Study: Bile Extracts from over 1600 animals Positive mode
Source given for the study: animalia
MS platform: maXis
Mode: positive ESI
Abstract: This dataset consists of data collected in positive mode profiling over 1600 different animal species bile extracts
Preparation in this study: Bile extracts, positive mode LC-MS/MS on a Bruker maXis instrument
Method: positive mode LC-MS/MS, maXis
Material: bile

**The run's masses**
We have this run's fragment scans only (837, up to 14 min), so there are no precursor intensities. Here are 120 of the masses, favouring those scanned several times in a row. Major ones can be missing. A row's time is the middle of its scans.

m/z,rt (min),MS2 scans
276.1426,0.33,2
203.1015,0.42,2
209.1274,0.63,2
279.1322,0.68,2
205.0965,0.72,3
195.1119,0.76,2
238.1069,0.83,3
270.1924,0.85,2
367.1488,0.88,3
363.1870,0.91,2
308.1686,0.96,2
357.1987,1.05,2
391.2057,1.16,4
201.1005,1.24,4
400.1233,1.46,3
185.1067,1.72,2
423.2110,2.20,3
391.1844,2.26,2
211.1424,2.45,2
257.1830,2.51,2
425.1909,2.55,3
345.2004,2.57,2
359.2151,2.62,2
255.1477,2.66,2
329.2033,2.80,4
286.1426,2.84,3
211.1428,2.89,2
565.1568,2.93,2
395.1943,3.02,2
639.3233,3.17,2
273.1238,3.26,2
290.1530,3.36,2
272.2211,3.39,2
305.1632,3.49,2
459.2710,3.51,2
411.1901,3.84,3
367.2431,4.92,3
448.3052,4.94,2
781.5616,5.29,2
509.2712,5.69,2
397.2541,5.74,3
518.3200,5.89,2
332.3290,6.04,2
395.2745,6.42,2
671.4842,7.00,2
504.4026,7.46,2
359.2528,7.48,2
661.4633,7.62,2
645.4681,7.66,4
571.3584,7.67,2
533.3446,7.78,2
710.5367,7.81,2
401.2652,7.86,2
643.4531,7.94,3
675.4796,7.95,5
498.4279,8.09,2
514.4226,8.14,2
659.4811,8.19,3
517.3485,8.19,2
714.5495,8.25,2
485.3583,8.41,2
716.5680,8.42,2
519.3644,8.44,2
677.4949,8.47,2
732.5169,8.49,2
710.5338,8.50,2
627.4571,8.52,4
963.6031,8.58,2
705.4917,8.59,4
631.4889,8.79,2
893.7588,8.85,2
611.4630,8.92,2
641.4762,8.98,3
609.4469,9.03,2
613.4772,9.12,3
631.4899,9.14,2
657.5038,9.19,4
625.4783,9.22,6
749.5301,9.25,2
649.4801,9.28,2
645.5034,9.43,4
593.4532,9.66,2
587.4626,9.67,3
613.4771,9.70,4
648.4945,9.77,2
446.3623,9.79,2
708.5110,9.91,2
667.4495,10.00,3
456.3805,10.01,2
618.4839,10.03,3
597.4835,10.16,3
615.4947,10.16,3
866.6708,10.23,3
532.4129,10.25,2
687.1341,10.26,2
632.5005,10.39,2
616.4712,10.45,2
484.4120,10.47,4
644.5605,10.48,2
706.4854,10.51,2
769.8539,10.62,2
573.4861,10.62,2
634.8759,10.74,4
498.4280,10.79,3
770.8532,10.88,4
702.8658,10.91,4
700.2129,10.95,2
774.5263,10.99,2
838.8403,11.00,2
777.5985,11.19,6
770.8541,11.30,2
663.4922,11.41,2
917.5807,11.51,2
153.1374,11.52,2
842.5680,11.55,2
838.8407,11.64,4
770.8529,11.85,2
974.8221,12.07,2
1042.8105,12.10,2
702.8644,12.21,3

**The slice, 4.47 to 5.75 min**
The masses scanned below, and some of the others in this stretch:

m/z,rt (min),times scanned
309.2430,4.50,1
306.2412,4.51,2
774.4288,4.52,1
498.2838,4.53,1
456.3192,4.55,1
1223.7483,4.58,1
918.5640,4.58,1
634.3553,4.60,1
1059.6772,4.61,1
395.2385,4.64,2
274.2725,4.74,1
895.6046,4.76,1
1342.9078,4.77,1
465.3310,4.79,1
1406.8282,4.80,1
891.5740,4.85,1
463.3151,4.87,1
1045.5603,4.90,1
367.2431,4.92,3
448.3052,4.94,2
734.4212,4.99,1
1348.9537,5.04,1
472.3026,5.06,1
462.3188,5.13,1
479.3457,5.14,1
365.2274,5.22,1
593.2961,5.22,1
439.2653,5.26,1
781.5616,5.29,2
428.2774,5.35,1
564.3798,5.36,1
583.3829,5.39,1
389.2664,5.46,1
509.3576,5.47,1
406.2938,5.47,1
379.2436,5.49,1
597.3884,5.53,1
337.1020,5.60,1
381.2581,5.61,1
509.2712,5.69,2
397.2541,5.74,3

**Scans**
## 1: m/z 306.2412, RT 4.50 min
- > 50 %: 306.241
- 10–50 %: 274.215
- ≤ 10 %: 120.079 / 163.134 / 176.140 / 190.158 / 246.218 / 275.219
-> Ion formula C19H32NO2+; adduct and structure open.
Fragment ions:
  306.241 precursor
  274.215 C18H28NO+
  246.218 C17H28N+
  190.158 C13H20N+
  120.079 C8H10N+

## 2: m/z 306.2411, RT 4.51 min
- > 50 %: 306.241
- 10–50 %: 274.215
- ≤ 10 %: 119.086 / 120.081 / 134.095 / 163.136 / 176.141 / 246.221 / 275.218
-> Ion formula C19H32NO2+; adduct and structure open.
Fragment ions:
  306.241 precursor
  274.215 C18H28NO+
  246.221 C17H28N+
  176.141 C12H18N+
  120.081 C8H10N+

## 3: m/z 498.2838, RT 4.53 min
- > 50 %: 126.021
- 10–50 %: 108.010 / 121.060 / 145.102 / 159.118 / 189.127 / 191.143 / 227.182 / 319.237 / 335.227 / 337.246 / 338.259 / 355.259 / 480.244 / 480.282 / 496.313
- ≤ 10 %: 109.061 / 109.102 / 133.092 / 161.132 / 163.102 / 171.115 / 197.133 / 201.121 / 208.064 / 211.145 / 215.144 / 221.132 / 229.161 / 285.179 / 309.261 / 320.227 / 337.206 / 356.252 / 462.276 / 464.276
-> Best ion formula, uncertain: C26H44NO6S+.
Fragment ions:
  355.259 C24H35O2+
  319.237 C24H31+
  309.261 C20H37S+
  229.161 C13H25OS+
  227.182 C14H27S+
  215.144 C12H23OS+
  211.145 C16H19+
  208.064 C7H14NO4S+
  189.127 C13H17O+
  171.115 C13H15+
  161.132 C12H17+
  159.118 C9H19S+
  145.102 C8H17S+
  126.021 C2H8NO3S+
  109.102 C8H13+
  108.010 C2H6NO2S+

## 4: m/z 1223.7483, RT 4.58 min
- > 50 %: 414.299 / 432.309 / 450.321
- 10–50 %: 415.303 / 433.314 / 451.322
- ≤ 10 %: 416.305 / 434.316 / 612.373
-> Best ion formula, uncertain: C64H107N2O20+. This ion alone may not settle the call.
Fragment ions:
  450.321 C26H44NO5+
  432.309 C26H42NO4+
  414.299 C26H40NO3+

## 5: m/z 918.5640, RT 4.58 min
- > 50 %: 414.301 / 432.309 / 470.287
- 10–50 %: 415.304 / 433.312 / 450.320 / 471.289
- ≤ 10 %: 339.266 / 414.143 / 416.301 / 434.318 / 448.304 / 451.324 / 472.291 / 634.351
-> Best ion formula, uncertain: C52H81NNaO11+. This ion alone may not settle the call.
Fragment ions:
  414.301 C26H40NO3+

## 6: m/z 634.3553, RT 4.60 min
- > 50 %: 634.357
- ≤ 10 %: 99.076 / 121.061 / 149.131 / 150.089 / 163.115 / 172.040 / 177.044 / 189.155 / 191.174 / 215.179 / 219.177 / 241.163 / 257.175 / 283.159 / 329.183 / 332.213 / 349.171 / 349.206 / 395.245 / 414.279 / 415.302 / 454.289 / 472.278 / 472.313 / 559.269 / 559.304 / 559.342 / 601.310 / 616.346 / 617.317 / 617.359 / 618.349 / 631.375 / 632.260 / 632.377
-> Ion C32H53NNaO10+, likely [M+Na]+ of C32H53NO10; structure open. This ion alone may not settle the call.
Fragment ions:
  634.357 precursor
  616.346 C32H51NNaO9+
  454.289 C26H41NNaO4+
  215.179 C16H23+
  149.131 C11H17+
  121.061 C6H10NaO+

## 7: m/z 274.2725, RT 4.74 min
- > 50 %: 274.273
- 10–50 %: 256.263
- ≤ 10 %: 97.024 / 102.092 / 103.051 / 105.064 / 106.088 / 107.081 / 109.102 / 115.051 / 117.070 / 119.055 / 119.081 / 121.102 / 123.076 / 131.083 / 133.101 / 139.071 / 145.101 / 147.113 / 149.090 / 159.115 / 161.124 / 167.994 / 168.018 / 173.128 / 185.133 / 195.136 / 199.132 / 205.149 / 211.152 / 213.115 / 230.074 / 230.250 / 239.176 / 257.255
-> Best ion formula, uncertain: C16H36NO2+.

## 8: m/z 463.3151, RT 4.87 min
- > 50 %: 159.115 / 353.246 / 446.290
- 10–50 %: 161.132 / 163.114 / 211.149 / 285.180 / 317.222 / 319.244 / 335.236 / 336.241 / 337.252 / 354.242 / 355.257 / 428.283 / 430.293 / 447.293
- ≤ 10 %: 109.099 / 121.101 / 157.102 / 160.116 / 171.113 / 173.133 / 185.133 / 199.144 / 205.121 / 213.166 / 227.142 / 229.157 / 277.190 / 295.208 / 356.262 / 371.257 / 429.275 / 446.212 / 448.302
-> Best ion formula, uncertain: C26H43N2O5+.
Fragment ions:
  446.290 C26H40NO5+
  429.275 C25H37N2O4+
  371.257 C24H35O3+
  355.257 C19H35N2O4+
  354.242 C23H32NO2+
  353.246 C24H33O2+
  337.252 C24H33O+
  335.236 C24H31O+
  319.244 C17H35O5+
  277.190 C16H25N2O2+
  229.157 C16H21O+
  227.142 C16H19O+
  205.121 C13H17O2+
  199.144 C10H19N2O2+
  185.133 C14H17+
  173.133 C13H17+
  171.113 C8H15N2O2+
  161.132 C12H17+
  159.115 C12H15+
  121.101 C9H13+
  109.099 C8H13+

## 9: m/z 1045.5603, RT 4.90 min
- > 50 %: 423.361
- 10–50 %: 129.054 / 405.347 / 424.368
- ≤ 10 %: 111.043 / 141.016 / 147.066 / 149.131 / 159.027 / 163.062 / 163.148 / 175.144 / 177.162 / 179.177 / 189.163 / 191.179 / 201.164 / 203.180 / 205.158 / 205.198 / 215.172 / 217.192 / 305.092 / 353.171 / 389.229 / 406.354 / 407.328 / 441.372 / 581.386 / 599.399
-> Ion C52H85O21+, likely [M+H]+ of C52H84O21; structure open.
Fragment ions:
  599.399 C29H59O12+
  581.386 C29H57O11+
  441.372 C30H49O2+
  423.361 C30H47O+
  405.347 C30H45+
  389.229 C23H33O5+
  353.171 C22H25O4+
  305.092 C23H13O+
  217.192 C16H25+
  205.158 C14H21O+
  203.180 C15H23+
  201.164 C15H21+
  189.163 C14H21+
  159.027 C6H7O5+
  141.016 C6H5O4+
  129.054 C6H9O3+
Chance of each structure for C52H84O21 [M+H]+:
  CC1OC(OC2C(OC3C(OC4CCC5(C)C(CCC6(C)C5CC=C5C7CC(C)(C)CC(OC8OCC(O)C(O)C8O)C7(C)CCC56C)C4(C)CO)OC(C(=O)O)C(O)C3O)OCC(O)C2O)C(O)C(O)C1O 18%
  other 82%

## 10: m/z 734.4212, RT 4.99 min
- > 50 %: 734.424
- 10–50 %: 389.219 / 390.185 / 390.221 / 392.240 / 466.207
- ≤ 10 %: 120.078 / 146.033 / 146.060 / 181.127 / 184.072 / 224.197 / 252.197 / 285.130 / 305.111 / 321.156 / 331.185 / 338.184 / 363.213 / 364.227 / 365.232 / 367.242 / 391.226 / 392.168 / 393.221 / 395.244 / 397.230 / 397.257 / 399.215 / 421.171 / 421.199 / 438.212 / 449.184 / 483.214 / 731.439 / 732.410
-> Formula candidates: C43H60NO9+ 0.09.

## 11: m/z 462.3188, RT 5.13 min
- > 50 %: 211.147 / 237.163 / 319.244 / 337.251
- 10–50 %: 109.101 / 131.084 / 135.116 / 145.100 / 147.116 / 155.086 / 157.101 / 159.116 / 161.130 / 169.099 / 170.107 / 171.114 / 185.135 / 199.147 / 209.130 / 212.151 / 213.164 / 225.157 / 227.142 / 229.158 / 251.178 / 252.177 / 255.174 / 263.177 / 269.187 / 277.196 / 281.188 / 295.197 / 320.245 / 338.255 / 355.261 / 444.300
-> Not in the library, but it fragments like a known compound (CC(CCC(=O)N(C)CC(=O)O)C1CCC2C3C(O)CC4CC(O)CCC4(C)C3CCC12C) offset by -2.0157 = -H2. So [M+H]+ of C27H43NO5. Suggests two fewer hydrogens (one more ring or double bond). The link is tentative.
Fragment ions:
  355.261 C24H35O2+
  337.251 C24H33O+
  319.244 C17H35O5+
  255.174 C18H23O+
  252.177 C11H26NO5+
  251.178 C19H23+
  237.163 C18H21+
  229.158 C16H21O+
  227.142 C16H19O+
  213.164 C16H21+
  211.147 C16H19+
  209.130 C16H17+
  199.147 C15H19+
  169.099 C13H13+
  159.116 C12H15+
  157.101 C12H13+
  155.086 C12H11+
  147.116 C11H15+
  145.100 C11H13+
  135.116 C10H15+
  131.084 C10H11+
  109.101 C8H13+

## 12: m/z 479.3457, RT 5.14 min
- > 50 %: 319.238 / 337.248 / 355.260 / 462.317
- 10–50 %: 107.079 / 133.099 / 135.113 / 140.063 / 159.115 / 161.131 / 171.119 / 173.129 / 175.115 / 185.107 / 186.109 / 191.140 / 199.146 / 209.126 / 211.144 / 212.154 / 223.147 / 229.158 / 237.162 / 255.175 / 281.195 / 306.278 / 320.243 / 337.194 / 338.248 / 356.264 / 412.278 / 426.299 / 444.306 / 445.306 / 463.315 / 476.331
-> Comes out with scan 11, and the two masses fit one molecule, C27H43NO5, as [M+H]+ there and [M+NH4]+ here. So this ion is probably C27H47N2O5+.
Fragment ions:
  463.315 C26H43N2O5+
  462.317 C27H44NO5+
  445.306 C26H41N2O4+
  444.306 C27H42NO4+
  426.299 C27H40NO3+
  412.278 C26H38NO3+
  306.278 C20H36NO+
  255.175 C18H23O+
  237.162 C18H21+
  229.158 C16H21O+
  223.147 C17H19+
  211.144 C11H19N2O2+
  209.126 C11H17N2O2+
  199.146 C15H19+
  185.107 C12H13N2+
  173.129 C8H17N2O2+
  161.131 C12H17+
  159.115 C12H15+
  135.113 C5H15N2O2+
  133.099 C10H13+
Chance of each structure for C27H43NO5 [M+NH4]+:
  7-oxoalaninolithocholic acid, CC(NC(=O)CCC(C)C1CCC2C3C(=O)CC4CC(O)CCC4(C)C3CCC12C)C(=O)O 46%
  other 54%

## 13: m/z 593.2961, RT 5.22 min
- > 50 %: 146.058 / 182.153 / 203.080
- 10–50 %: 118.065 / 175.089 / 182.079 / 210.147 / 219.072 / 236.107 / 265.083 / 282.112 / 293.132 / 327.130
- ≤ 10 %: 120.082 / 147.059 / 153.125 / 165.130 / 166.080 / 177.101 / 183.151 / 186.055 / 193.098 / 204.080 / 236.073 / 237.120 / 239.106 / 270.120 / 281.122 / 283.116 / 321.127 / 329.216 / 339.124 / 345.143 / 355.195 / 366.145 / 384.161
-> Best ion formula, uncertain: C32H41N4O7+.
Fragment ions:
  366.145 C20H20N3O4+
  355.195 C16H27N4O5+
  329.216 C15H29N4O4+
  321.127 C24H17O+
  282.112 C17H16NO3+
  281.122 C12H17N4O4+
  270.120 C15H16N3O2+
  265.083 C17H13O3+
  239.106 C16H15O2+
  237.120 C12H17N2O3+
  236.107 C16H14NO+
  210.147 C12H20NO2+
  203.080 C11H11N2O2+
  193.098 C15H13+
  186.055 C11H8NO2+
  182.153 C11H20NO+
  182.079 C9H12NO3+
  177.101 C10H13N2O+
  166.080 C4H12N3O4+
  153.125 C10H17O+
  118.065 C8H8N+

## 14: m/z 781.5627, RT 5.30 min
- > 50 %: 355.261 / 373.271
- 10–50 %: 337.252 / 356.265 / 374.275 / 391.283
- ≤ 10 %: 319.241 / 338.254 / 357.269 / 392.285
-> Ion formula C48H77O8+; adduct and structure open.
Fragment ions:
  391.283 C24H39O4+
  373.271 C24H37O3+
  355.261 C24H35O2+
  337.252 C24H33O+
  319.241 C24H31+

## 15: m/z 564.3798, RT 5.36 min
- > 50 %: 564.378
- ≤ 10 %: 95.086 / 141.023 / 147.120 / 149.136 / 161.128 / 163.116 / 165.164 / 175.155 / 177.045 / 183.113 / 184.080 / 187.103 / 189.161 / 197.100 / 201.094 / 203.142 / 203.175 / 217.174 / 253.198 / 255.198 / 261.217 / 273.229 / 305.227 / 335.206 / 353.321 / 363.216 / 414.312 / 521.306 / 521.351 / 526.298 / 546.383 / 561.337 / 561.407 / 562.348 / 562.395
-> Fragments with one fitting formula: 165.164 C12H21+, 95.086 C7H11+.

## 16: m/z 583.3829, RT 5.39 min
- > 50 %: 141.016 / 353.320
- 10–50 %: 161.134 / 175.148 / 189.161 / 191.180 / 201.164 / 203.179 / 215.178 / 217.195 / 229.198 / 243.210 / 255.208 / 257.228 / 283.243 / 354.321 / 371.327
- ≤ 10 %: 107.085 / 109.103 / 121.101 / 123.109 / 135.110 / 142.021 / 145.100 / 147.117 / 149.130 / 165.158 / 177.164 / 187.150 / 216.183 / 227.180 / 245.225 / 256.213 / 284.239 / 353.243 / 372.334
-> Ion C32H55O9+, likely [M+H]+ of C32H54O9; structure open.
Fragment ions:
  371.327 C26H43O+
  353.320 C26H41+
  255.208 C19H27+
  245.225 C18H29+
  243.210 C18H27+
  227.180 C17H23+
  217.195 C16H25+
  215.178 C16H23+
  203.179 C15H23+
  201.164 C15H21+
  189.161 C14H21+
  177.164 C13H21+
  175.148 C13H19+
  149.130 C11H17+
  147.117 C11H15+
  145.100 C11H13+
  141.016 C6H5O4+
  121.101 C9H13+
  107.085 C8H11+

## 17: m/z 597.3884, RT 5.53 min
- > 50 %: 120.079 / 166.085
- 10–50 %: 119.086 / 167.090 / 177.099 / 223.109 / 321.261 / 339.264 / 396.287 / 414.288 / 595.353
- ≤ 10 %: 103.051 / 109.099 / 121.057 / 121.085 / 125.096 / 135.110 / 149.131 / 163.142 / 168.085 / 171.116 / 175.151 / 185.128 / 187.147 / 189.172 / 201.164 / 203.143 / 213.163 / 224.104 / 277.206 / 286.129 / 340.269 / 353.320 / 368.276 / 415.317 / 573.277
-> Ion C35H53N2O6+, likely [M+H]+ of C35H52N2O6; structure open.
Fragment ions:
  396.287 C26H38NO2+
  368.276 C21H38NO4+
  353.320 C26H41+
  321.261 C17H37O5+
  224.104 C15H14NO+
  223.109 C16H15O+
  213.163 C16H21+
  203.143 C14H19O+
  201.164 C15H21+
  187.147 C14H19+
  185.128 C9H17N2O2+
  177.099 C10H13N2O+
  171.116 C13H15+
  168.085 C5H14NO5+
  166.085 C9H12NO2+
  163.142 C7H19N2O2+
  149.131 C11H17+
  125.096 C8H13O+
  120.079 C8H10N+
  119.086 C9H11+
  109.099 C8H13+
Chance of each structure for C35H52N2O6 [M+H]+:
  CC(CCC(=O)NCC(=O)NC(Cc1ccccc1)C(=O)O)C1CCC2C3CCC4CC(O)CCC4(C)C3CC(O)C12C (in silico) 16%
  CC(CCC(=O)NCC(=O)NC(Cc1ccccc1)C(=O)O)C1CCC2C3C(O)CC4CC(O)CCC4(C)C3CCC12C (in silico) 4%
  other 80%

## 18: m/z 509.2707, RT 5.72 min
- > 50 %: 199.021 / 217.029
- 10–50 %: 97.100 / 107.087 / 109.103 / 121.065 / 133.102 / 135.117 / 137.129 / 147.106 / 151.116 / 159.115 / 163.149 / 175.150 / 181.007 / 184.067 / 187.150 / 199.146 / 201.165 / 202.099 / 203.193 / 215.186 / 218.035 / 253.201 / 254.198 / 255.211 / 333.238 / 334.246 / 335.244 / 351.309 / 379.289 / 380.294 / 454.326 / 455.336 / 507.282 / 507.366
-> Precursor loses C6H8O6 to 333.238. Fragments with one fitting formula: 135.117 C10H15+, 97.100 C7H13+.

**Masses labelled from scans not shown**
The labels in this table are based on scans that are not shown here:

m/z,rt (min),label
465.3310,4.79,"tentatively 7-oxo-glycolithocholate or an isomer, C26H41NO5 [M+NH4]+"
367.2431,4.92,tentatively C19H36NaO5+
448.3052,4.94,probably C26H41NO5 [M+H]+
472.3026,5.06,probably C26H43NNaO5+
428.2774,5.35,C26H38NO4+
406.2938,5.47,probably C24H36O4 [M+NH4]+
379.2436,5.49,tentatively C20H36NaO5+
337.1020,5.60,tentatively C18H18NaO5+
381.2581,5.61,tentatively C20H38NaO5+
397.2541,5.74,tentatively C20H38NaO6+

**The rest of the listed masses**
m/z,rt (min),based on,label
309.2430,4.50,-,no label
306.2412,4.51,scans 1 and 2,C19H32NO2+
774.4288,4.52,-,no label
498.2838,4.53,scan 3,tentatively C26H44NO6S+
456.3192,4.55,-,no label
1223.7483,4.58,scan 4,tentatively C64H107N2O20+
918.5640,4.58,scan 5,tentatively C52H81NNaO11+
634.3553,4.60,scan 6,probably C32H53NO10 [M+Na]+
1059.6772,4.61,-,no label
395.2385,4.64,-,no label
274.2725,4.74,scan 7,tentatively C16H36NO2+
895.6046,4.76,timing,probably [2M+H]+ of the molecule that gives 465.3310 (tentatively 7-oxo-glycolithocholate or an isomer)
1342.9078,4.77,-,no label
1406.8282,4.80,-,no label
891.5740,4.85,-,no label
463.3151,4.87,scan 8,tentatively C26H43N2O5+
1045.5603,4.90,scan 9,probably C52H84O21 [M+H]+
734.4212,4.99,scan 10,no label
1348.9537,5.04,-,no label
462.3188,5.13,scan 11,probably C27H43NO5 [M+H]+
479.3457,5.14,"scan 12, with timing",probably [M+NH4]+ of the molecule that gives 462.3188 (C27H43NO5)
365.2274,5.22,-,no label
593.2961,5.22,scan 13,tentatively C32H41N4O7+
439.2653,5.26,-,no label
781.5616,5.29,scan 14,C48H77O8+
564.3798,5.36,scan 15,no label
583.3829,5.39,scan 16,probably C32H54O9 [M+H]+
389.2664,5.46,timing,probably [M+H]+ of the molecule that gives 406.2938 (C24H36O4)
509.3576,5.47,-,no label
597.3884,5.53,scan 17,probably C35H52N2O6 [M+H]+
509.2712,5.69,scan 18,no label

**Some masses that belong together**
- At 4.79 min, 2 masses probably come from one molecule, tentatively 7-oxo-glycolithocholate or an isomer (C26H41NO5): 465.3310 [M+NH4]+ and 895.6046 [2M+H]+.
- At 5.13 min, 2 masses probably come from one molecule, C27H43NO5: 462.3188 [M+H]+ and 479.3457 [M+NH4]+.
- At 5.47 min, 2 masses probably come from one molecule, C24H36O4: 406.2938 [M+NH4]+ and 389.2664 [M+H]+.